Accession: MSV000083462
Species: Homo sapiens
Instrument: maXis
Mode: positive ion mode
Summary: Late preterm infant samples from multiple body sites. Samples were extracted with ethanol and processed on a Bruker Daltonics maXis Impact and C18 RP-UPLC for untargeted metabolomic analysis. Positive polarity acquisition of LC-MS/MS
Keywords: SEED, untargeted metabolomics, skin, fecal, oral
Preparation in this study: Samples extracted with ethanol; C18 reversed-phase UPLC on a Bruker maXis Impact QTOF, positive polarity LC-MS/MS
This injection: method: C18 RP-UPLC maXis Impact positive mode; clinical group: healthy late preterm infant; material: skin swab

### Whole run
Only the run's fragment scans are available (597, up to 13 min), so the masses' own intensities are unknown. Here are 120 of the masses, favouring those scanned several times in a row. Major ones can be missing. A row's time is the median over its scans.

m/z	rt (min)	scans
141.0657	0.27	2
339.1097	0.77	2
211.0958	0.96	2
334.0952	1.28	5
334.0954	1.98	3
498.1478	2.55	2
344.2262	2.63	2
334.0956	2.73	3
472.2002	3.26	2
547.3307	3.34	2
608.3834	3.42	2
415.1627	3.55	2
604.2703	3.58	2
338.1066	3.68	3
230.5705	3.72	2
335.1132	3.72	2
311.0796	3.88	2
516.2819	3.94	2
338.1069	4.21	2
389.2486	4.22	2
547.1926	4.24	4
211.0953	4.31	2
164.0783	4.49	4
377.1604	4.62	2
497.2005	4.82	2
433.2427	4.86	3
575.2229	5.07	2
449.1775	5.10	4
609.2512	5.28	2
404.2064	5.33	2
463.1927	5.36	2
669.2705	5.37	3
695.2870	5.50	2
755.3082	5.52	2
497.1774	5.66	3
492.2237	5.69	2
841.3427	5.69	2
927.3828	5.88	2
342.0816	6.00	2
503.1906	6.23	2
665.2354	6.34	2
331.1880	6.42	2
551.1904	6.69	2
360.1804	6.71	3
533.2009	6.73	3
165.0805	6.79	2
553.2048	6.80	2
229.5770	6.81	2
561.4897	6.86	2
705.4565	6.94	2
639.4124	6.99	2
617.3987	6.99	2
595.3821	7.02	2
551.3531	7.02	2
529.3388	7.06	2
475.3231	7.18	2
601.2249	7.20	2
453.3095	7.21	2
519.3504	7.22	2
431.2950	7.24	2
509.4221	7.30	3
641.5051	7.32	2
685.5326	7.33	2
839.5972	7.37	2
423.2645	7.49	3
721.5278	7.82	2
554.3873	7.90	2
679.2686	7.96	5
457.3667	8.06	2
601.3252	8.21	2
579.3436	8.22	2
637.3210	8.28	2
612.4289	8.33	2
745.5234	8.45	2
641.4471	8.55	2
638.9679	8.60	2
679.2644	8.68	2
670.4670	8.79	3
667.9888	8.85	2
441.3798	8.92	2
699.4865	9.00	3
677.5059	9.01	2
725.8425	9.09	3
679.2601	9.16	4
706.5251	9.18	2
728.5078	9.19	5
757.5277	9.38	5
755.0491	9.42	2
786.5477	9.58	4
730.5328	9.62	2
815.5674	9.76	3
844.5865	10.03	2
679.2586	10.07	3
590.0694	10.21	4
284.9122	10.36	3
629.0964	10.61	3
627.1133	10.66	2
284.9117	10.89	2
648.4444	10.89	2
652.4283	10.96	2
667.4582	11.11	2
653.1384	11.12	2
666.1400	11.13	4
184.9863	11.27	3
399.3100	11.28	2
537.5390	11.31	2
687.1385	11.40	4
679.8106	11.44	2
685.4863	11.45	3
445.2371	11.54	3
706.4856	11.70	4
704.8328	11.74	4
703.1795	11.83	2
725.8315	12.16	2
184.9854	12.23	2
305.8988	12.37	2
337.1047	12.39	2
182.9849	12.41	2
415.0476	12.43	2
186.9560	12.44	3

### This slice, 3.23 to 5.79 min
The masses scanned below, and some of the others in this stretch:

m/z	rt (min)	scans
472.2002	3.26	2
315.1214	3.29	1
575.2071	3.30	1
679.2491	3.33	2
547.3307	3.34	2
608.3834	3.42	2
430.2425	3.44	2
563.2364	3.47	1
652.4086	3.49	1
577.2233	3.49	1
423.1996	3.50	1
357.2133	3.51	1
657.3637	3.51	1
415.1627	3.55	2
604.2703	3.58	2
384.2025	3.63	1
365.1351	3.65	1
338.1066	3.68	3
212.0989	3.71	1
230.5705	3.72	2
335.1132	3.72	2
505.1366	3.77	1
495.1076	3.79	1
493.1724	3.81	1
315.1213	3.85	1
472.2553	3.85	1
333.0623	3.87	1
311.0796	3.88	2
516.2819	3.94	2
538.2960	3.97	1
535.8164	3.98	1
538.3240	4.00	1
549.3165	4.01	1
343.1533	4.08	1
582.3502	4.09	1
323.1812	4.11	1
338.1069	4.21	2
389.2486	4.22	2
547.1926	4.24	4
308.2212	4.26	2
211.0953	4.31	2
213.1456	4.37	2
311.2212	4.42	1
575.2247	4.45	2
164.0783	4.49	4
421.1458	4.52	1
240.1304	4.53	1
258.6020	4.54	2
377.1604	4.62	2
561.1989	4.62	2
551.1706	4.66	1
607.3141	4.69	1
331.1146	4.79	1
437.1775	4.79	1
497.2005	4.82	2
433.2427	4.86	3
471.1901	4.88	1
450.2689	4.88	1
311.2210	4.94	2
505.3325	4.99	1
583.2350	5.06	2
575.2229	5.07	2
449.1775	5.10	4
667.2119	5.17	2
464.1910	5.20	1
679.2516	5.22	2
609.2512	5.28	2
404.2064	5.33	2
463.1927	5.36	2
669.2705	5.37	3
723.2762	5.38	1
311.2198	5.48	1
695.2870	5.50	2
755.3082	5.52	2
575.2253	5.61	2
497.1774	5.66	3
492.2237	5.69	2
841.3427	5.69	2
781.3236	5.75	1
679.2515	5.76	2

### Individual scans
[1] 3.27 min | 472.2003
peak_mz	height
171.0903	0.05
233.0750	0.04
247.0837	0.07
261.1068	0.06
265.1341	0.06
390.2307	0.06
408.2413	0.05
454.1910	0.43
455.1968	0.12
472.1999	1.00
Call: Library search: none. Tentative formulas, best first: C22H36NO6P2+, score 0.24. Precursor loses H2O to 454.1910.

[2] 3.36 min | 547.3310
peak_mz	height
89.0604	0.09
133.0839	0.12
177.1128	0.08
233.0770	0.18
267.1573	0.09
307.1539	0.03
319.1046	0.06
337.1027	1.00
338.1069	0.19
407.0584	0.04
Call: Tentative composition C24H51O13+. A better scan would help confirm this. Some main peaks are unassigned, so the spectrum may be mixed.

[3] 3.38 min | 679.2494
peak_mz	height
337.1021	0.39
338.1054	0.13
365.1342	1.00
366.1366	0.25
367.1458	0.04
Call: Tentative composition C38H40NaO10+. This ion alone may not settle the call.

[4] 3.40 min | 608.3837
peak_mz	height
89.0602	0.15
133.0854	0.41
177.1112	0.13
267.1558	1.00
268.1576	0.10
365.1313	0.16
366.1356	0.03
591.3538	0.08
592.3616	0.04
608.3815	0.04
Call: The ion is C26H58NO14+. Some main peaks are unassigned, so the spectrum may be mixed.

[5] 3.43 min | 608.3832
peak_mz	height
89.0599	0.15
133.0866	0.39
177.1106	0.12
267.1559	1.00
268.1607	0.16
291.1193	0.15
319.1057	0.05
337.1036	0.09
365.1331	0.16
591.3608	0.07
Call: Tentative composition C26H58NO14+. Some main peaks are unassigned, so the spectrum may be mixed.

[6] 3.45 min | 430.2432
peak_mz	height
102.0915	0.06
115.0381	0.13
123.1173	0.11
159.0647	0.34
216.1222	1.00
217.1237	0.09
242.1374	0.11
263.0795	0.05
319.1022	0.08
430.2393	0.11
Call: Likely COC(=O)CCC(=O)OCCN1C(C)(C)CC(OC(=O)CCC(=O)OC)CC1(C)C (C21H35NO8, [M+H]+). Likely class: Carboxylic acids and derivatives.
Structure candidates for C21H35NO8 [M+H]+, most likely first:
  COC(=O)CCC(=O)OCCN1C(C)(C)CC(OC(=O)CCC(=O)OC)CC1(C)C (77%)
  not listed (23%)
Assigned peaks:
  102.0915 C5H12NO+
  115.0381 C5H7O3+ (*C(=O)CCC(=O)OC)
  123.1173 C9H15+
  159.0647 C7H11O4+ (*CCOC(=O)CCC(=O)OC)
  216.1222 C10H18NO4+
  242.1374 C12H20NO4+ (loss of C9H16O4)
  263.0795 C10H15O8+ (loss of C11H21N)
  430.2393 C21H36NO8+ (precursor)

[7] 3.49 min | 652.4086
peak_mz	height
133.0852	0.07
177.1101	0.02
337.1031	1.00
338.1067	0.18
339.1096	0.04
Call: Tentative composition C28H62NO15+. A better scan would help confirm this.

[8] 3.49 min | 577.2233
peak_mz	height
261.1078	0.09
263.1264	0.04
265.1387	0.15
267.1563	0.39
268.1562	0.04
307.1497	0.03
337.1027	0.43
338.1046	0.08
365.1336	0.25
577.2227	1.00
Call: Tentatively Ssioriside, COc1cc(CC(CO)C(COC2OCC(O)C(O)C2O)Cc2cc(OC)c(O)c(OC)c2)cc(OC)c1O or a related isomer (C27H38O12, [M+Na]+). This ion alone may not settle the call.
Assigned peaks:
  261.1078 C13H18NaO4+
  265.1387 C13H22NaO4+
  267.1563 C13H24NaO4+
  337.1027 C18H18NaO5+
  365.1336 C20H22NaO5+
  577.2227 C27H38NaO12+ (precursor)

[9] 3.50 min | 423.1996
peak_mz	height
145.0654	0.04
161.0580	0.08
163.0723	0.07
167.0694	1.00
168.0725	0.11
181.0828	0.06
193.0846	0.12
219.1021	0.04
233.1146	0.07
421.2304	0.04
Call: Tentatively 5,5'-Dimethoxysecoisolariciresinol, COc1cc(CC(CO)C(CO)Cc2cc(OC)c(O)c(OC)c2)cc(OC)c1O (C22H30O8, [M+H]+). A better scan would help confirm this.
Structure candidates for C22H30O8 [M+H]+, most likely first:
  5,5'-Dimethoxysecoisolariciresinol, COc1cc(CC(CO)C(CO)Cc2cc(OC)c(O)c(OC)c2)cc(OC)c1O (52%)
  COc1cc(CC(O)C(O)CC(O)CCc2cc(OC)c(O)c(OC)c2)ccc1O (3%)
  not listed (45%)
Assigned peaks:
  167.0694 C9H11O3+
  193.0846 C11H13O3+

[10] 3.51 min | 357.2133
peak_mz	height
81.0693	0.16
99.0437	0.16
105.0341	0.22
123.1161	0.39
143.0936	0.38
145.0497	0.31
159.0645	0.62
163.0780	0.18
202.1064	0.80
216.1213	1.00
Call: Likely magnesium adduct ion: MgC17H34N2O2Cl+.

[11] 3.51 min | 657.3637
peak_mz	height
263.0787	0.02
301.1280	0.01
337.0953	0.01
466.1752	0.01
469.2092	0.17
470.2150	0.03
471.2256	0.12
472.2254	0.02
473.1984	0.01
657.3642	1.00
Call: Tentative composition C28H58NaO15+. This ion alone may not settle the call.

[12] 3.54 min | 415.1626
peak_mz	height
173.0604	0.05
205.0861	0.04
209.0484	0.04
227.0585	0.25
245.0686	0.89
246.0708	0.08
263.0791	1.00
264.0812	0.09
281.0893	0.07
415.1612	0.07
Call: Tentative composition C19H27O10+. Possibly formed in the source.
Assigned peaks:
  173.0604 C11H9O2+
  245.0686 C10H13O7+ (loss of C9H14O3)
  263.0791 C10H15O8+ (loss of C9H12O2)
  281.0893 C10H17O9+ (loss of C9H10O)
  415.1612 C19H27O10+ (precursor)

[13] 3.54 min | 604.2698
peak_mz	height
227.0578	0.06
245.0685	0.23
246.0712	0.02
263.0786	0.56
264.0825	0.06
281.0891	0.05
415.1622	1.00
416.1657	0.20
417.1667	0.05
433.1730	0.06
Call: Likely formula C30H39N5O7 ([M+Na]+, ion C30H39N5NaO7+). This ion alone may not settle the call.

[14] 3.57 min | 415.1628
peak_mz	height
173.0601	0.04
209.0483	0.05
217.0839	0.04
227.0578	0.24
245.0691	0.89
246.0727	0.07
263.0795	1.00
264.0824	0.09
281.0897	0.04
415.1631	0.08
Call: Tentative composition C19H27O10+. Possibly formed in the source.
Assigned peaks:
  173.0601 C11H9O2+
  217.0839 C13H13O3+ (loss of C6H14O7)
  227.0578 C10H11O6+ (loss of C9H16O4)
  263.0795 C10H15O8+ (loss of C9H12O2)
  415.1631 C19H27O10+ (precursor)

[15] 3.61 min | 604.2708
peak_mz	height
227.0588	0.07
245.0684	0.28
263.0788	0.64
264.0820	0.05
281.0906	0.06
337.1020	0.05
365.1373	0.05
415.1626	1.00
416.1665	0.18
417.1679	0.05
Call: Tentative composition C30H39N5NaO7+. This ion alone may not settle the call.

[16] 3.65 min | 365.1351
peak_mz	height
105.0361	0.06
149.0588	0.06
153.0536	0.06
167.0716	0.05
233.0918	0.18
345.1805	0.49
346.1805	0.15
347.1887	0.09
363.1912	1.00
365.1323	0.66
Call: Tentative composition C20H22NaO5+. A better scan would help confirm this. Some main peaks are unassigned, so the spectrum may be mixed.

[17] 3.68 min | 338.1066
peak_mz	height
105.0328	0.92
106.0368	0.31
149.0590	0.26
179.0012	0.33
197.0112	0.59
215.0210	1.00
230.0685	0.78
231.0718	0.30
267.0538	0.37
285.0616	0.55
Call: Tentative composition C18H18NaO5+. What was isolated is the M+1 isotope of that ion.

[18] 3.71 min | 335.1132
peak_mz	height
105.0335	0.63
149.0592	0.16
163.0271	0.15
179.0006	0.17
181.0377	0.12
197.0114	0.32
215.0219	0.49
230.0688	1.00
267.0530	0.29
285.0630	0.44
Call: Likely metal adduct ion.

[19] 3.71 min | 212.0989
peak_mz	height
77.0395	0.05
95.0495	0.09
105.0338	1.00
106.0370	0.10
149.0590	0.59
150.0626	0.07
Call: Tentatively 2-(2-Hydroxyethoxy)ethyl benzoate, O=C(OCCOCCO)c1ccccc1 (C11H14O4, [M+H]+). Likely class: Benzene and substituted derivatives. What was isolated is the M+1 isotope of that ion.

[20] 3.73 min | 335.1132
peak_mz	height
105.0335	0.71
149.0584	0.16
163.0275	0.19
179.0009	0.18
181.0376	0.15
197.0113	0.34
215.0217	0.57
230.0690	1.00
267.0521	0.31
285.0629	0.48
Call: Likely metal adduct ion.

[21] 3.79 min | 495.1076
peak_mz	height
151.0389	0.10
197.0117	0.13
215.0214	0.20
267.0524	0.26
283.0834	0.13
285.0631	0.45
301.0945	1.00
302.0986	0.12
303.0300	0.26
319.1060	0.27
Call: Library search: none. Tentative formulas, best first: C21H23N2O10S+, score 0.21.

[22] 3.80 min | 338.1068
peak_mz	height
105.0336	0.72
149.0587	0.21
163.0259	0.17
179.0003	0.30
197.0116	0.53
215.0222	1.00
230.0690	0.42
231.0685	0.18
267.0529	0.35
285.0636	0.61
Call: Tentative composition C18H18NaO5+. What was isolated is the M+1 isotope of that ion.

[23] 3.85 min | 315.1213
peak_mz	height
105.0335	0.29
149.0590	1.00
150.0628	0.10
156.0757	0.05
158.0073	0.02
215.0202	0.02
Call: Likely Diethylene glycol dibenzoate, O=C(OCCOCCOC(=O)c1ccccc1)c1ccccc1 (C18H18O5, [M+H]+). A better scan would help confirm this.
Structure candidates for C18H18O5 [M+H]+, most likely first:
  Diethylene glycol dibenzoate, O=C(OCCOCCOC(=O)c1ccccc1)c1ccccc1 (80%)
  not listed (20%)
Assigned peaks:
  105.0335 C7H5O+ benzoyl
  149.0590 C9H9O2+ (*CCOC(=O)c1ccccc1)

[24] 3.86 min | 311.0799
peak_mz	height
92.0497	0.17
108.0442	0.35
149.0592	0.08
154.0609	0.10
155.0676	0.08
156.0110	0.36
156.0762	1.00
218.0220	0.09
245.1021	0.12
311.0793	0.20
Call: Likely Sulfadimethoxine, COc1cc(NS(=O)(=O)c2ccc(N)cc2)nc(OC)n1 (C12H14N4O4S, [M+H]+). Likely class: Benzene and substituted derivatives.
Structure candidates for C12H14N4O4S [M+H]+, most likely first:
  Sulfadimethoxine, COc1cc(NS(=O)(=O)c2ccc(N)cc2)nc(OC)n1 (79%)
  sulphamoprine, COc1cc(OC)nc(NS(=O)(=O)c2ccc(N)cc2)n1 (9%)
  Sulfadoxine, COc1ncnc(NS(=O)(=O)c2ccc(N)cc2)c1OC (5%)
  not listed (7%)
Assigned peaks:
  92.0497 C6H6N+ (*c1ccc(N)cc1)
  108.0442 C6H6NO+
  149.0592 C9H9O2+ (loss of C3H6N4O2S)
  154.0609 C6H8N3O2+ (*Nc1cc(OC)nc(OC)n1)
  156.0110 C6H6NO2S+ (*S(=O)(=O)c1ccc(N)cc1)
  156.0762 C6H10N3O2+ (*Nc1cc(OC)nc(OC)n1)
  245.1021 C12H13N4O2+ (loss of H2O2S)
  311.0793 C12H15N4O4S+ (precursor)

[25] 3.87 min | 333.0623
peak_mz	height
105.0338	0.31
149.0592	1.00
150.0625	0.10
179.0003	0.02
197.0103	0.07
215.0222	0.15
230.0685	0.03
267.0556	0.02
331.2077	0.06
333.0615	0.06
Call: Appears at about the same time as scan 24, and together they fit one molecule, C12H14N4O4S, as [M+H]+ there and [M+Na]+ here. Likely Sulfadimethoxine, COc1cc(NS(=O)(=O)c2ccc(N)cc2)nc(OC)n1 (C12H14N4O4S, [M+Na]+). Likely class: Benzene and substituted derivatives. This ion alone may not settle the call.
Assigned peaks:
  105.0338 C7H5O+
  197.0103 C4H6N4NaO2S+ (loss of C8H8O2)
  333.0615 C12H14N4NaO4S+ (precursor)

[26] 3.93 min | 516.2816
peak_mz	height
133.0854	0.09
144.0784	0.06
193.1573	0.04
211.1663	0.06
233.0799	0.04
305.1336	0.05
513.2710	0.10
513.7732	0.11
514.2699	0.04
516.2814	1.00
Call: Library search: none. Formula: undetermined.

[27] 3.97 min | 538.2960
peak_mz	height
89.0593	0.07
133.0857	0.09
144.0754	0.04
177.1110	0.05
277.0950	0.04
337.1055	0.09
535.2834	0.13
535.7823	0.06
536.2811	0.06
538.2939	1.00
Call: Tentative composition C26H45NNaO9+. This ion alone may not settle the call.

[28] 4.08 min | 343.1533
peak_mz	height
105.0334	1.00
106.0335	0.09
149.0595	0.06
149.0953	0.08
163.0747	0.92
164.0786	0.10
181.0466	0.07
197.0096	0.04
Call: Tentatively Di(propylene glycol) dibenzoate, CC(COCC(C)OC(=O)c1ccccc1)OC(=O)c1ccccc1 (C20H22O5, [M+H]+). Likely class: Benzene and substituted derivatives.
Structure candidates for C20H22O5 [M+H]+, most likely first:
  Di(propylene glycol) dibenzoate, CC(COCC(C)OC(=O)c1ccccc1)OC(=O)c1ccccc1 (60%)
  2-(2-benzoyloxypropoxy)propyl benzoate, CC(COC(=O)c1ccccc1)OCC(C)OC(=O)c1ccccc1 (11%)
  3-(3-benzoyloxypropoxy)propyl benzoate, O=C(OCCCOCCCOC(=O)c1ccccc1)c1ccccc1 (10%)
  2-(1-benzoyloxypropan-2-yloxy)propyl benzoate, CC(COC(=O)c1ccccc1)OC(C)COC(=O)c1ccccc1 (9%)
  not listed (10%)
Assigned peaks:
  105.0334 C7H5O+
  149.0595 C9H9O2+ (loss of C11H14O3)
  149.0953 C10H13O+ (loss of C10H10O4)
  163.0747 C10H11O2+ (loss of C10H12O3)

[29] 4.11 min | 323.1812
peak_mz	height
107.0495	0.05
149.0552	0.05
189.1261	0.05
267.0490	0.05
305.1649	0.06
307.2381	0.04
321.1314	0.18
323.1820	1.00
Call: The ion is C16H28NaO5+. A better scan would help confirm this.

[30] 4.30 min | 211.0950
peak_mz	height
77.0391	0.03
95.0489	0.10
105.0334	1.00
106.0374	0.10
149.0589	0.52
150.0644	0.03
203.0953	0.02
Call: Likely 2-(2-Hydroxyethoxy)ethyl benzoate, O=C(OCCOCCO)c1ccccc1 (C11H14O4, [M+H]+). Likely class: Benzene and substituted derivatives.
Structure candidates for C11H14O4 [M+H]+, most likely first:
  2-(2-Hydroxyethoxy)ethyl benzoate, O=C(OCCOCCO)c1ccccc1 (75%)
  not listed (25%)
Assigned peaks:
  95.0489 C6H7O+ (loss of C5H8O3)
  105.0334 C7H5O+ benzoyl
  149.0589 C9H9O2+ (*CCOC(=O)c1ccccc1)

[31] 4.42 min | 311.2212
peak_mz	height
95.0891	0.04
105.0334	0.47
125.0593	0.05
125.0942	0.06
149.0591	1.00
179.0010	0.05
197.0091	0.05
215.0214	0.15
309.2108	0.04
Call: Likely formula C18H30O4 ([M+H]+, ion C18H31O4+).
Assigned peaks:
  105.0334 C7H5O+
  125.0593 C7H9O2+ (loss of C11H22O2)
  149.0591 C9H9O2+

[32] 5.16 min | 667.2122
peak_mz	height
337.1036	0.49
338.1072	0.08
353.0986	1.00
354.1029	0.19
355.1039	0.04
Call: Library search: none. Tentative formulas, best first: C27H39O19+, score 0.23.

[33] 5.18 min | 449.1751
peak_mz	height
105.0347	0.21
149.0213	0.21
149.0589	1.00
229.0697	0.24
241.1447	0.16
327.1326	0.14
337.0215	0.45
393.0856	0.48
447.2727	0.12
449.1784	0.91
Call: Tentative composition C21H30NaO9+. A better scan would help confirm this.
Assigned peaks:
  105.0347 C7H5O+
  149.0213 C6H6NaO3+
  241.1447 C13H21O4+
  449.1784 C21H30NaO9+ (precursor)

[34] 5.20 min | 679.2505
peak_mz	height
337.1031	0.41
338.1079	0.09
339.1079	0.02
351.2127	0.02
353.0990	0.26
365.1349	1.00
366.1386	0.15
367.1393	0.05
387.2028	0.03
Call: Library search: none. Tentative formulas, best first: C29H43O18+, score 0.10.

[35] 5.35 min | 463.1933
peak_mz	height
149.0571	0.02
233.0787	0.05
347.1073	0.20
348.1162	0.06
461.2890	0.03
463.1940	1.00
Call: Likely formula C22H32O9 ([M+Na]+, ion C22H32NaO9+).
Assigned peaks:
  149.0571 C7H10NaO2+
  347.1073 C16H20NaO7+ (loss of C6H12O2)
  463.1940 C22H32NaO9+ (precursor)

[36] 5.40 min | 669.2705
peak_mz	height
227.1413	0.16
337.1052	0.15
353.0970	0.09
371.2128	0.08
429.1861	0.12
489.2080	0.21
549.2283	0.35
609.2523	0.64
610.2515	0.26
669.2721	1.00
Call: Tentative composition C30H46NaO15+.
Assigned peaks:
  429.1861 C22H30NaO7+
  489.2080 C24H34NaO9+ (loss of C6H12O6)
  609.2523 C28H42NaO13+ (loss of C2H4O2)
  669.2721 C30H46NaO15+ (precursor)

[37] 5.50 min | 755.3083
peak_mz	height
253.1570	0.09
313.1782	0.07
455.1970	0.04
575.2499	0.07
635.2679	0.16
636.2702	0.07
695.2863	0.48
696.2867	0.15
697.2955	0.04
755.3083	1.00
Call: Tentative composition C34H52NaO17+.
Assigned peaks:
  455.1970 C22H31O10+
  575.2499 C28H40NaO11+ (loss of C6H12O6)
  695.2863 C32H48NaO15+ (loss of C2H4O2)
  755.3083 C34H52NaO17+ (precursor)

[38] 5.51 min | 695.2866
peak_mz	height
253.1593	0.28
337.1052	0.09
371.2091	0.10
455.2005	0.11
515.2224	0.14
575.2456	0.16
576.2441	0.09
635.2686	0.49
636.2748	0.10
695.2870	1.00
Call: Tentative composition C32H48NaO15+.
Assigned peaks:
  455.2005 C24H32NaO7+
  515.2224 C26H36NaO9+ (loss of C6H12O6)
  635.2686 C30H44NaO13+ (loss of C2H4O2)
  695.2870 C32H48NaO15+ (precursor)

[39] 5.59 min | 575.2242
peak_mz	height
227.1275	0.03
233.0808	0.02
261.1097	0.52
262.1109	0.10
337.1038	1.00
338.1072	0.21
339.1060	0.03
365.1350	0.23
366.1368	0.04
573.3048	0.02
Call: Tentative composition C31H36NaO9+.

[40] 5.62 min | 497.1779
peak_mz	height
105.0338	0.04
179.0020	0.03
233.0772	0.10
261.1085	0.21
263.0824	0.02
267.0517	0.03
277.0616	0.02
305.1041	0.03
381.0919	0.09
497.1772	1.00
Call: Likely formula C25H30O9 ([M+Na]+, ion C25H30NaO9+). Likely class: Benzene and substituted derivatives. A better scan would help confirm this.
Assigned peaks:
  105.0338 C7H5O+
  233.0772 C11H14NaO4+
  261.1085 C13H18NaO4+
  267.0517 C12H11O7+
  305.1041 C16H17O6+ (loss of C9H13NaO3)
  381.0919 C19H18NaO7+ (loss of C6H12O2)
  497.1772 C25H30NaO9+ (precursor)

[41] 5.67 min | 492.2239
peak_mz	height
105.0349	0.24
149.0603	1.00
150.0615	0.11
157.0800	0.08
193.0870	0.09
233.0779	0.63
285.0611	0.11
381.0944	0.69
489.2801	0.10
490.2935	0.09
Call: Comes out with scan 40, and together they fit one molecule, C25H30O9, as [M+Na]+ there and [M+NH4]+ here. That would make the ion C25H34NO9+.

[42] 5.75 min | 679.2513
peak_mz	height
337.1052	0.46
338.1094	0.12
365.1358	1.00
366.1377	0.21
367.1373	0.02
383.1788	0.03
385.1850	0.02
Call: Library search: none. Tentative formulas, best first: C40H39O10+, score 0.12.

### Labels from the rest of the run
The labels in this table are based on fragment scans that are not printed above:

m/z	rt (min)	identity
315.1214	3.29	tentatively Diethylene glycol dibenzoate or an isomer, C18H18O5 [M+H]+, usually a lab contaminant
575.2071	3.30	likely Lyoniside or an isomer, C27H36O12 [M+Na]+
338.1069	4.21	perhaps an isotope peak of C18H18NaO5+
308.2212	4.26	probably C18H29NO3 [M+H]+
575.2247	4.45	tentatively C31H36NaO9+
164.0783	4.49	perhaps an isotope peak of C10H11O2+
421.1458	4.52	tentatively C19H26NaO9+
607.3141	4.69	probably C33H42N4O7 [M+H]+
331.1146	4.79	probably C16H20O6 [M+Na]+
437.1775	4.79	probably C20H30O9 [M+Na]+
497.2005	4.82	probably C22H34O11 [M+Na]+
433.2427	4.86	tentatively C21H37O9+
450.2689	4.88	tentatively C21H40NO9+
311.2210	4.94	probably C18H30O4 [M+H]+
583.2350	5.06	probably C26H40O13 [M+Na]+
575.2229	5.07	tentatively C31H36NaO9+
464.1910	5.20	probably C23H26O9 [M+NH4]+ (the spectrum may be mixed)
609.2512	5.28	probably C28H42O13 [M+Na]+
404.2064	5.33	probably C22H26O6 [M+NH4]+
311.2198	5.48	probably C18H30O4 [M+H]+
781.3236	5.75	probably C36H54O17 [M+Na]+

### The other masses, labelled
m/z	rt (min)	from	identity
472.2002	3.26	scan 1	unassigned
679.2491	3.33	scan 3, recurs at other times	tentatively C38H40NaO10+ (perhaps background, or a peak's tail)
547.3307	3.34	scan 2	tentatively C24H51O13+ (the spectrum may be mixed)
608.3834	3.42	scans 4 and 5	probably C26H58NO14+ (the spectrum may be mixed)
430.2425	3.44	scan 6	likely COC(=O)CCC(=O)OCCN1C(C)(C)CC(OC(=O)CCC(=O)OC)CC1(C)C, C21H35NO8 [M+H]+, usually a lab contaminant
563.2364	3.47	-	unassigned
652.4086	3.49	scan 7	tentatively C28H62NO15+
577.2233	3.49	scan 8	tentatively Ssioriside or an isomer, C27H38O12 [M+Na]+
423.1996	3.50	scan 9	tentatively 5,5'-Dimethoxysecoisolariciresinol, C22H30O8 [M+H]+
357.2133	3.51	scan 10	probably a magnesium adduct ion
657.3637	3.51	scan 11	tentatively C28H58NaO15+
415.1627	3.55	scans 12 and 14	tentatively C19H27O10+
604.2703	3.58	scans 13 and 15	probably C30H39N5O7 [M+Na]+
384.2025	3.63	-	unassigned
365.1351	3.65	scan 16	tentatively C20H22NaO5+ (the spectrum may be mixed)
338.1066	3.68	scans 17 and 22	perhaps an isotope peak of C18H18NaO5+
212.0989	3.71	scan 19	perhaps an isotope peak of C11H15O4+
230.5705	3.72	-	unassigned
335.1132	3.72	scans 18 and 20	probably a metal adduct ion
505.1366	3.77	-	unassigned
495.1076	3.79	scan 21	unassigned
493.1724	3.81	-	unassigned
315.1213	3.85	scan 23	likely Diethylene glycol dibenzoate, C18H18O5 [M+H]+, usually a lab contaminant
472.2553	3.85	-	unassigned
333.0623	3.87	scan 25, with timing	probably [M+Na]+ of the molecule that gives 311.0796 (likely Sulfadimethoxine), often an added standard
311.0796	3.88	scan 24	likely Sulfadimethoxine, C12H14N4O4S [M+H]+, often an added standard
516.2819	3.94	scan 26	unassigned
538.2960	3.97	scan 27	tentatively C26H45NNaO9+
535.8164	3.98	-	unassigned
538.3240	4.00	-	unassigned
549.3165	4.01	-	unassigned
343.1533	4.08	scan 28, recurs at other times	tentatively Di(propylene glycol) dibenzoate, C20H22O5 [M+H]+, usually a lab contaminant (perhaps background, or a peak's tail)
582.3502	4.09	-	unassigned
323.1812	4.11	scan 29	probably C16H28NaO5+
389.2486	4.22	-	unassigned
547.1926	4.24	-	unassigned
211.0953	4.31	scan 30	likely 2-(2-Hydroxyethoxy)ethyl benzoate, C11H14O4 [M+H]+, usually a lab contaminant
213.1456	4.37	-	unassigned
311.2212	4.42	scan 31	probably C18H30O4 [M+H]+
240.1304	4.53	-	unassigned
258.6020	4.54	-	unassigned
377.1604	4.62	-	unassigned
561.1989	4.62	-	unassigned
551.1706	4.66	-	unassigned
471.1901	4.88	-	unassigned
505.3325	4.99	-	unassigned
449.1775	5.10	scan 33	tentatively C21H30NaO9+
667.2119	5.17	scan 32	unassigned
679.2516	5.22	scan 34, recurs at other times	unassigned (perhaps background, or a peak's tail)
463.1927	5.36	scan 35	probably C22H32O9 [M+Na]+
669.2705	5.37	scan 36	tentatively C30H46NaO15+
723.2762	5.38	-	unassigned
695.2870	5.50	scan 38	tentatively C32H48NaO15+
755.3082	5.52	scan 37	tentatively C34H52NaO17+
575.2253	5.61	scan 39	tentatively C31H36NaO9+
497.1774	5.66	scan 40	probably C25H30O9 [M+Na]+
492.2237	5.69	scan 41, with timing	probably [M+NH4]+ of the molecule that gives 497.1774 (C25H30O9)
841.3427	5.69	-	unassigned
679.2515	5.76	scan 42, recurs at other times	unassigned (perhaps background, or a peak's tail)

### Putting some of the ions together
- At 3.88 min, 2 masses probably come from one molecule, likely Sulfadimethoxine (C12H14N4O4S), often an added standard: 311.0796 [M+H]+ and 333.0623 [M+Na]+.
- At 5.66 min, 2 masses probably come from one molecule, C25H30O9: 497.1774 [M+Na]+ and 492.2237 [M+NH4]+.